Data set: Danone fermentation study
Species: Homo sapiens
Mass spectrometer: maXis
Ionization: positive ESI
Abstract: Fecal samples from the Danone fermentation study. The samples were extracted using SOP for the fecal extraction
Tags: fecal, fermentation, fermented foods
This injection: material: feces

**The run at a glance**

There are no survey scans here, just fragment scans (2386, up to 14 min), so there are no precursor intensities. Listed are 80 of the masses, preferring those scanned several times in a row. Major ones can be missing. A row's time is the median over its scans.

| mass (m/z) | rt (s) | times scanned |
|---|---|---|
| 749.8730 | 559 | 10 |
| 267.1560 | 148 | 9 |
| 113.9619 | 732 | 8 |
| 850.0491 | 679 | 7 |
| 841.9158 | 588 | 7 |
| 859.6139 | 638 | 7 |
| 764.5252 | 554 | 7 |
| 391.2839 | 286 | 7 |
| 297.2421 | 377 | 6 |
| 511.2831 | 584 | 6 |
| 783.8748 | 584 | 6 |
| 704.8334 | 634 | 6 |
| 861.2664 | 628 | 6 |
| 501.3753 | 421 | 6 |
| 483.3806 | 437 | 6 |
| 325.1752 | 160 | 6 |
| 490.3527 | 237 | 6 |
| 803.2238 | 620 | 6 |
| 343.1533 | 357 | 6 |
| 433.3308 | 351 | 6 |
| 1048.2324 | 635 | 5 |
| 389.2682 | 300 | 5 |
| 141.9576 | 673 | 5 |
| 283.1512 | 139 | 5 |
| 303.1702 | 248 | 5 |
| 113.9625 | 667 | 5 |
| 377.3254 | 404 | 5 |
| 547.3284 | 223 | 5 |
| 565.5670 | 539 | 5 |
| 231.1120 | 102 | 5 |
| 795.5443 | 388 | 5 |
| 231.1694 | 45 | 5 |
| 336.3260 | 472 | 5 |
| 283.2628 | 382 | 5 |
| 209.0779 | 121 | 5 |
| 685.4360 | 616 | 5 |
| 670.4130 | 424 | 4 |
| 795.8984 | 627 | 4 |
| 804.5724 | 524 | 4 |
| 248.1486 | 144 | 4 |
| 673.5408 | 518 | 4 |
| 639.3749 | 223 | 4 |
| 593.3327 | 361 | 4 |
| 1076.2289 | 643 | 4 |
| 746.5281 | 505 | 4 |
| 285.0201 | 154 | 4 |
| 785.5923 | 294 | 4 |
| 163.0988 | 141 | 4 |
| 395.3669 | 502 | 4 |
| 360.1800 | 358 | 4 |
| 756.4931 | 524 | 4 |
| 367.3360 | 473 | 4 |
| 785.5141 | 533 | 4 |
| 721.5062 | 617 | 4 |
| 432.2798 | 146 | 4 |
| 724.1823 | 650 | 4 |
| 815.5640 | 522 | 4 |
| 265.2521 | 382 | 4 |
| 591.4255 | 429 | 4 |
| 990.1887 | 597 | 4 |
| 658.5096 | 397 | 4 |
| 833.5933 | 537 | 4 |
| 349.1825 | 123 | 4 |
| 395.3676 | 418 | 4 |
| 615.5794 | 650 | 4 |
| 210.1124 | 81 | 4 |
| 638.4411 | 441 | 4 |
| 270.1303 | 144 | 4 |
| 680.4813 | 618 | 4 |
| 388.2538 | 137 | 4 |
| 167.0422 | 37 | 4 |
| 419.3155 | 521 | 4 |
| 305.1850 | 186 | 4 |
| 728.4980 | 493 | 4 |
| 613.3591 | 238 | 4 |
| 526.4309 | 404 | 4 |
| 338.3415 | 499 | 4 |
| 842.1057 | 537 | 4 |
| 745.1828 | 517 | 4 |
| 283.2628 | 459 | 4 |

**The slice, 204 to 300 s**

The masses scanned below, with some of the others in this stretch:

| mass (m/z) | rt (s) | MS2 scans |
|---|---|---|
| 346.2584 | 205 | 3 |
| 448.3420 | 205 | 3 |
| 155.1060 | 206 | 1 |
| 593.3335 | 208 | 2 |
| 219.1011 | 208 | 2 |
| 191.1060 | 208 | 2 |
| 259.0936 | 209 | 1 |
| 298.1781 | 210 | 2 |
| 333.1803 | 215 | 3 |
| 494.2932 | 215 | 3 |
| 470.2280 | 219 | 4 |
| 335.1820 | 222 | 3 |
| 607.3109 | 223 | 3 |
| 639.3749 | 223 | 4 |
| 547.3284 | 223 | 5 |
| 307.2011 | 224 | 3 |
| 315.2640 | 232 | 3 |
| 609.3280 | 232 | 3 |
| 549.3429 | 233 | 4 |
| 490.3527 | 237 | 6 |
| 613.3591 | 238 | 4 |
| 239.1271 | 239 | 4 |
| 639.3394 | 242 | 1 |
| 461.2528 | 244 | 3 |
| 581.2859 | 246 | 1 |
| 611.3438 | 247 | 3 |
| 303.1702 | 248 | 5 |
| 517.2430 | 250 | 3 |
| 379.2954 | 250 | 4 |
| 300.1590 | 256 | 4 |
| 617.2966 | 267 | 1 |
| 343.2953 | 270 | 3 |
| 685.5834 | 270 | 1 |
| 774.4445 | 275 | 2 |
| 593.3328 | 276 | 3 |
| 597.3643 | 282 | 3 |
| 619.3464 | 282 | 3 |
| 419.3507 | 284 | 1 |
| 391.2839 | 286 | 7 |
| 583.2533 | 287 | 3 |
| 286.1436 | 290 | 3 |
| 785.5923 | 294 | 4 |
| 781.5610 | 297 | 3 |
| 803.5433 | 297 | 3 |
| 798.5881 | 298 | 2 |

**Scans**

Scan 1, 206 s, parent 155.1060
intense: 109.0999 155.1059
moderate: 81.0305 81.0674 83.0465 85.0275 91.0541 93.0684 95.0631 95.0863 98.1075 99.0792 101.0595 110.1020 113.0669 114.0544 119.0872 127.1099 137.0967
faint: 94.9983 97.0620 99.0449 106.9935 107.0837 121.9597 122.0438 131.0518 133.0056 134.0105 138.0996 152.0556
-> The ion is C9H15O2+. This scan alone may not settle the call.

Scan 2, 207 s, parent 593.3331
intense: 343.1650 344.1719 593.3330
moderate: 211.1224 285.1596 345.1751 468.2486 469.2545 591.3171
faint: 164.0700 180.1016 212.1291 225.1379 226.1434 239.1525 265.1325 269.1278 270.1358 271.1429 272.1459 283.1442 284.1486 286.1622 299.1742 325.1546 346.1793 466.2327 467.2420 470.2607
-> C33H45N4O6+; most likely C33H44N4O6 as [M+H]+. No structure assigned.
Possible structures for C33H44N4O6 [M+H]+ (probability): 12% CCC1=C(C)C(=O)NC1CC1=NC(=Cc2[nH]c(CC3NC(=O)C(CC)C3C)c(C)c2CCC(=O)O)C(CCC(=O)O)=C1C (in silico) | 4% CCC=C(C)C(Cc1[nH]c(C=C2N=C(CC3NC(=O)C(C)=C3CC)C(C)=C2CCC(=O)O)c(CCC(=O)O)c1C)NC=O | 84% not listed
Peak formulas, by exact mass: m/z 593.3330 C33H45N4O6+ (precursor) | m/z 344.1719 C19H24N2O4+• | m/z 343.1650 C22H21N3O+• | m/z 271.1429 C16H19N2O2+ | m/z 225.1379 C15H17N2+ | m/z 211.1224 C14H15N2+

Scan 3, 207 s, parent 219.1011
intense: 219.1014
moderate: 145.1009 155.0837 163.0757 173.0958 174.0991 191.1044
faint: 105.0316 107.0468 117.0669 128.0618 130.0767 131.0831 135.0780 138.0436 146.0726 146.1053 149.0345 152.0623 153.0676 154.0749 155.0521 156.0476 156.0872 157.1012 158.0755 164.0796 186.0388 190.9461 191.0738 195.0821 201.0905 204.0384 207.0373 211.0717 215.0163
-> C13H15O3+; most likely C13H14O3 as [M+H]+. No structure assigned. This scan alone may not settle the call.
Possible structures for C13H14O3 [M+H]+ (probability): 11% 2-(2-methyl-3-oxo-1,2-dihydroinden-5-yl)propanoic acid, CC1Cc2ccc(C(C)C(=O)O)cc2C1=O | 89% not listed
Peak formulas, by exact mass: m/z 219.1014 C13H15O3+ (precursor) | m/z 173.0958 C12H13O+ (loss of CH2O2) | m/z 155.0837 C12H11+ (loss of CH2O2 + H2O) | m/z 145.1009 C11H13+ (loss of C2H2O3)

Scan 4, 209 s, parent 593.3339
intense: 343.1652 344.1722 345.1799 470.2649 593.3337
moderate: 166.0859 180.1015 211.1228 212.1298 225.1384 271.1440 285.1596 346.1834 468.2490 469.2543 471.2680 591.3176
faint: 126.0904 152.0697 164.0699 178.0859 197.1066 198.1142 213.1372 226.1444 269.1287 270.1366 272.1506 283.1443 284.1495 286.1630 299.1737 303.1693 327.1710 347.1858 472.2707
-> C33H45N4O6+; most likely C33H44N4O6 as [M+H]+. No structure assigned.
Possible structures for C33H44N4O6 [M+H]+ (probability): 12% CCC1=C(C)C(=O)NC1CC1=NC(=Cc2[nH]c(CC3NC(=O)C(CC)C3C)c(C)c2CCC(=O)O)C(CCC(=O)O)=C1C (in silico) | 4% CCC=C(C)C(Cc1[nH]c(C=C2N=C(CC3NC(=O)C(C)=C3CC)C(C)=C2CCC(=O)O)c(CCC(=O)O)c1C)NC=O | 84% not listed
Peak formulas, by exact mass: m/z 593.3337 C33H45N4O6+ (precursor) | m/z 345.1799 C19H25N2O4+ | m/z 344.1722 C19H24N2O4+• | m/z 343.1652 C22H21N3O+• | m/z 213.1372 C14H17N2+ | m/z 211.1228 C14H15N2+ | m/z 180.1015 C10H14NO2+ | m/z 166.0859 C9H12NO2+

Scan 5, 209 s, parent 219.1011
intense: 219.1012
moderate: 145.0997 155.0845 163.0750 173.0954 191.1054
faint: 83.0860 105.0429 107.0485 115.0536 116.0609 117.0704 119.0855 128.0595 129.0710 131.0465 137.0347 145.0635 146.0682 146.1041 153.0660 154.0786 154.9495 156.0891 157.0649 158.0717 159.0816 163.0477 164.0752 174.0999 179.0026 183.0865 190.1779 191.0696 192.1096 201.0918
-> The ion is C13H15O3+.
Peak formulas, by exact mass: m/z 219.1012 C13H15O3+ (precursor) | m/z 191.1054 C12H15O2+ (loss of CO) | m/z 173.0954 C12H13O+ (loss of CH2O2) | m/z 163.0750 C10H11O2+ (loss of C3H4O) | m/z 155.0845 C12H11+ (loss of CH2O2 + H2O) | m/z 145.0997 C11H13+ (loss of C2H2O3) | m/z 119.0855 C9H11+ (loss of C4H4O3) | m/z 115.0536 C9H7+ (loss of C4H8O3)

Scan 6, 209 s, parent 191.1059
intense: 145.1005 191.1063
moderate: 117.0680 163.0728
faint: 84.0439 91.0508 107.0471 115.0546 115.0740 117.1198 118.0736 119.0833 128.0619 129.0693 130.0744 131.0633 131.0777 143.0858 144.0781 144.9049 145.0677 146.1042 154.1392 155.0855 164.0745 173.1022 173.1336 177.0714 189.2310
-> The ion is C12H15O2+. This scan alone may not settle the call.
Peak formulas, by exact mass: m/z 191.1063 C12H15O2+ (precursor) | m/z 145.1005 C11H13+ (loss of CH2O2)

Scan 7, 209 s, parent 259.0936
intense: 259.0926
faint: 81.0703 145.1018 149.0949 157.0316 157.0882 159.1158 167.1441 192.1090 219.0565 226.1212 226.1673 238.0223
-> Best ion formula, uncertain: C13H16NaO4+. This ion alone may not settle the call.

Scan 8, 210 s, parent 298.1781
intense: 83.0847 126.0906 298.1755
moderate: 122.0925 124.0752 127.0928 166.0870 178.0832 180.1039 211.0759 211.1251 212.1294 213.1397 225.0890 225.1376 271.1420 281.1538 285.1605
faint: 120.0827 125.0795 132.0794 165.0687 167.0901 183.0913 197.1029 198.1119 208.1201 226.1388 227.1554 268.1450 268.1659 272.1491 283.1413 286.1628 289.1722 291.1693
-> Best ion formula, uncertain: C17H25NNaO2+. This scan alone may not settle the call.
Possible structures for C17H25NO2 [M+Na]+ (probability): 13% Menthyl anthranilate, CC1CCC(C(C)C)C(OC(=O)c2ccccc2N)C1 | 87% not listed
Peak formulas, by exact mass: m/z 298.1755 C17H25NNaO2+ (precursor) | m/z 178.0832 C8H13NNaO2+ (loss of C9H12) | m/z 132.0794 C9H10N+ (loss of C8H15NaO2) | m/z 126.0906 C7H12NO+ (loss of C10H13NaO) | m/z 124.0752 C7H10NO+ (loss of C10H15NaO) | m/z 122.0925 C6H13NNa+ (loss of C11H12O2) | m/z 83.0847 C6H11+

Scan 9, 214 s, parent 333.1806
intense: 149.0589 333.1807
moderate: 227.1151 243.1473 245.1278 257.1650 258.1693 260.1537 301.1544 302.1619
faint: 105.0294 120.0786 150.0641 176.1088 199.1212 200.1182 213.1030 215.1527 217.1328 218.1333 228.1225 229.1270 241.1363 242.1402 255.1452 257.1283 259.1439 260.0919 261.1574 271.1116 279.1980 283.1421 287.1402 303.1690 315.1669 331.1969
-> C18H25N2O4+; most likely C18H24N2O4 as [M+H]+. No structure assigned.
Peak formulas, by exact mass: m/z 333.1807 C18H25N2O4+ (precursor) | m/z 303.1690 C17H23N2O3+ (loss of CH2O) | m/z 302.1619 C17H22N2O3+• | m/z 245.1278 C14H17N2O2+ (loss of C4H8O2) | m/z 243.1473 C15H19N2O+ (loss of C3H6O3) | m/z 228.1225 C11H18NO4+ (loss of C7H7N) | m/z 217.1328 C13H17N2O+ (loss of C5H8O3) | m/z 215.1527 C14H19N2+ (loss of C4H6O4) | m/z 149.0589 C9H9O2+ (loss of C9H16N2O2)

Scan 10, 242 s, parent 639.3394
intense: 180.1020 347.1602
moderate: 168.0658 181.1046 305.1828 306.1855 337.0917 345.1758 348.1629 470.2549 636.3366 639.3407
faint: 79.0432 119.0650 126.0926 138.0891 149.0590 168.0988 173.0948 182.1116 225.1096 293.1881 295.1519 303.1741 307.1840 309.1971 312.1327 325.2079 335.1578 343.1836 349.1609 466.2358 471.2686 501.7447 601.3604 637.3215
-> C34H47N4O8+; most likely C34H46N4O8 as [M+H]+. No structure assigned.

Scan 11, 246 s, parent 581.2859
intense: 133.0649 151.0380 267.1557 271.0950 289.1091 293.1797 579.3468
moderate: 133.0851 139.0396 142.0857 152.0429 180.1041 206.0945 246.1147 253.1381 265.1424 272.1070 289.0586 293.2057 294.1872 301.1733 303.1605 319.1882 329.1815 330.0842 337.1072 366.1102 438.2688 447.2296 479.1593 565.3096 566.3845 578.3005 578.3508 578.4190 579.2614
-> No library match. No confident formula. Small ions: 142.0857 C7H12NO2+, 133.0851 C6H13O3+.

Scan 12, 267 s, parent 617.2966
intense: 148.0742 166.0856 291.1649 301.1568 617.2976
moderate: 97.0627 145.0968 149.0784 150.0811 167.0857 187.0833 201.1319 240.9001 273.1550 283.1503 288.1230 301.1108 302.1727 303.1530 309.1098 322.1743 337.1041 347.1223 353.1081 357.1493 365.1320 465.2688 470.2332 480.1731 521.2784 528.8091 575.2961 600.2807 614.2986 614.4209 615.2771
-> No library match. No confident formula. Small ions: 166.0856 C9H12NO2+, 145.0968 C6H13N2O2+.

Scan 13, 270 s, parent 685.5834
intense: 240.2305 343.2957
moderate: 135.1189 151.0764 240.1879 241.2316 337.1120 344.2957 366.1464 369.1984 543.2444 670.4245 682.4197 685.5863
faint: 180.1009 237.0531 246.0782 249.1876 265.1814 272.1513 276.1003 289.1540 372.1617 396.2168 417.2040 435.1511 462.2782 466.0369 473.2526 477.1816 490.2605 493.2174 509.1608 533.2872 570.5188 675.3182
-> [2M+H]+ of C19H38N2O3; probably Lauramidopropyl betaine, CCCCCCCCCCCC(=O)NCCC[N+](C)(C)CC(=O)[O-] or a near isomer. This ion alone may not settle the call.
Peak formulas, by exact mass: m/z 685.5863 C38H77N4O6+ (precursor) | m/z 343.2957 C22H37N3+• | m/z 289.1540 C16H21N2O3+ | m/z 240.2305 C15H30NO+ | m/z 180.1009 C10H14NO2+

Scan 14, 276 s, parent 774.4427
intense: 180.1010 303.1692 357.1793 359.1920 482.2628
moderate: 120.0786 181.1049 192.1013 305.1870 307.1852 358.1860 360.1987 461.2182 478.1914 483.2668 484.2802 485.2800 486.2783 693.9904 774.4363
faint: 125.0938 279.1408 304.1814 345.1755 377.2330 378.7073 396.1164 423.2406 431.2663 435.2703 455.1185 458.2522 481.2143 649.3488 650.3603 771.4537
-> Best ion formula, uncertain: C43H60N5O8+.
Peak formulas, by exact mass: m/z 774.4363 C43H60N5O8+ (precursor) | m/z 486.2783 C23H40N3O8+ | m/z 485.2800 C22H39N5O7+• | m/z 482.2628 C27H36N3O5+ | m/z 478.1914 C21H28N5O8+ | m/z 455.1185 C21H19N4O8+ | m/z 431.2663 C28H35N2O2+ | m/z 423.2406 C29H31N2O+ | m/z 396.1164 C20H18N3O6+ | m/z 358.1860 C18H24N5O3+ | m/z 357.1793 C20H25N2O4+ | m/z 345.1755 C14H25N4O6+ | m/z 307.1852 C13H27N2O6+ | m/z 305.1870 C20H23N3+• | m/z 303.1692 C17H23N2O3+ | m/z 192.1013 C11H14NO2+ | m/z 180.1010 C10H14NO2+

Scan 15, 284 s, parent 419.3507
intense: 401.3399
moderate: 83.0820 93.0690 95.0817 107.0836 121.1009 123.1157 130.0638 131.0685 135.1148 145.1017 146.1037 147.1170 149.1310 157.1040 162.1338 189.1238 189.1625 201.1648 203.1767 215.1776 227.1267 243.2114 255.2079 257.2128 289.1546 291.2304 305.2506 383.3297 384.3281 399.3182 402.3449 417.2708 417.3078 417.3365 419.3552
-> The ion is C27H47O3+.
Possible structures for C27H46O3 [M+H]+ (probability): 25% 20,22-dihydroxycholesterol, CC(C)CCC(O)C(C)(O)C1CCC2C3CC=C4CC(O)CCC4(C)C3CCC21C | 6% CC(C)CCCC(C)C1CCC2C3CCC4(O)C(O)C(=O)CCC4(C)C3CCC12C | 5% 3beta-Hydroxy-5beta-cholestan-26-oic acid, CC(CCCC(C)C1CCC2C3CCC4CC(O)CCC4(C)C3CCC12C)C(=O)O | 5% cholestan-6-oxo-3,5-diol (LMST01010126), CC(C)CCCC(C)C1CCC2C3CC(=O)C4(O)CC(O)CCC4(C)C3CCC12C | 59% not listed
Peak formulas, by exact mass: m/z 401.3399 C27H45O2+ (loss of H2O) | m/z 383.3297 C27H43O+ (loss of 2 H2O) | m/z 291.2304 C19H31O2+ (loss of C8H16O) | m/z 215.1776 C16H23+ | m/z 189.1625 C14H21+ | m/z 149.1310 C11H17+ | m/z 147.1170 C11H15+ | m/z 123.1157 C9H15+ | m/z 121.1009 C9H13+ | m/z 93.0690 C7H9+

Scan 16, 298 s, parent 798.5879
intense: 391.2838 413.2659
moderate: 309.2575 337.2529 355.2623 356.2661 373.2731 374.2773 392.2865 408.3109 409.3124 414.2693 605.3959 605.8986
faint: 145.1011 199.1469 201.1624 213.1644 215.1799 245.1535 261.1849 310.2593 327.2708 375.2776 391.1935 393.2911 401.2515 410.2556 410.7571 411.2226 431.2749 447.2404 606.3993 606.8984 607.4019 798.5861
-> The ion is C48H80NO8+. This ion alone may not settle the call.
Peak formulas, by exact mass: m/z 798.5861 C48H80NO8+ (precursor) | m/z 413.2659 C26H37O4+ | m/z 391.2838 C27H37NO+• | m/z 373.2731 C24H37O3+ | m/z 355.2623 C24H35O2+

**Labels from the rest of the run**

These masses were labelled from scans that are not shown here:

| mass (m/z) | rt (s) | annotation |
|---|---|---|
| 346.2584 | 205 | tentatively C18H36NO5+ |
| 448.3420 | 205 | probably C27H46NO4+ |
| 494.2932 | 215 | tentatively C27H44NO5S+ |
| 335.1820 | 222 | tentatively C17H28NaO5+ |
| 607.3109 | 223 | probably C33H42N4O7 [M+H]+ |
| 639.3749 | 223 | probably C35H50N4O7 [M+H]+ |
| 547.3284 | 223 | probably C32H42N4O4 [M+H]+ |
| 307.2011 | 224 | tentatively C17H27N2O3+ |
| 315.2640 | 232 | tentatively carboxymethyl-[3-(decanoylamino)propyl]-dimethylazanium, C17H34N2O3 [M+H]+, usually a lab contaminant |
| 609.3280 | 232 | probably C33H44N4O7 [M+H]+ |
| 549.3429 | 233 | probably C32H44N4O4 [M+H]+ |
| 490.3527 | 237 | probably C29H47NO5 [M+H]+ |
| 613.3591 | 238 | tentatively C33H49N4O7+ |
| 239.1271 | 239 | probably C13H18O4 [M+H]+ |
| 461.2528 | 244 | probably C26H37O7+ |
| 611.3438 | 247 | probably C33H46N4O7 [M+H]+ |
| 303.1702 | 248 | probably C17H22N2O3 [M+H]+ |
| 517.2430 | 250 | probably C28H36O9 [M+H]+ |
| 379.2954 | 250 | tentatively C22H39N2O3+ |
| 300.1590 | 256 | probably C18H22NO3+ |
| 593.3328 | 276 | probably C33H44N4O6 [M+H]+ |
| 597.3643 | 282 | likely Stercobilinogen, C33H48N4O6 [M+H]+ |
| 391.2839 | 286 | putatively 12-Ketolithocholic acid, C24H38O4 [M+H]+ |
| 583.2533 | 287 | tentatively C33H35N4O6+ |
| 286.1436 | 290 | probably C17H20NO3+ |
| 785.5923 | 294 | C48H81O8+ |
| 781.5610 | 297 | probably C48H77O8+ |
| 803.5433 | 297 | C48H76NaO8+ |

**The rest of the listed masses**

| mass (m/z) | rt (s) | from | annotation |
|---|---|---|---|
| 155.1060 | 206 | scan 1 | probably C9H15O2+ |
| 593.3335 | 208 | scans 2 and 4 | probably C33H44N4O6 [M+H]+ |
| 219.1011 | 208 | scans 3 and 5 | probably C13H14O3 [M+H]+ |
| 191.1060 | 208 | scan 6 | probably C12H15O2+ |
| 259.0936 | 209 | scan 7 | tentatively C13H16NaO4+ |
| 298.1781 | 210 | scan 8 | tentatively C17H25NNaO2+ |
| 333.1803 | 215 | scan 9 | probably C18H24N2O4 [M+H]+ |
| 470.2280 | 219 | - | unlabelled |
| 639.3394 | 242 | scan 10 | probably C34H46N4O8 [M+H]+ |
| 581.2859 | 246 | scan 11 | unlabelled |
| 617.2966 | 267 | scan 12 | unlabelled |
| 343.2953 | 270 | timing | probably [M+H]+ of the molecule that gives 685.5834 (likely Lauramidopropyl betaine or an isomer), usually a lab contaminant |
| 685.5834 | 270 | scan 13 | likely Lauramidopropyl betaine or an isomer, C19H38N2O3 [2M+H]+, usually a lab contaminant |
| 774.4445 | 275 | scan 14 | tentatively C43H60N5O8+ |
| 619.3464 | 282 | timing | probably [M+Na]+ of the molecule that gives 597.3643 (likely Stercobilinogen) |
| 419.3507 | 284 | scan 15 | C27H47O3+ |
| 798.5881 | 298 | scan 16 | probably C48H80NO8+ |

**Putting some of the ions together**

- At 270 s, 2 masses probably come from one molecule, likely Lauramidopropyl betaine or an isomer (C19H38N2O3), usually a lab contaminant: 685.5834 [2M+H]+ and 343.2953 [M+H]+.
- At 282 s, 2 masses probably come from one molecule, likely Stercobilinogen (C33H48N4O6): 597.3643 [M+H]+ and 619.3464 [M+Na]+.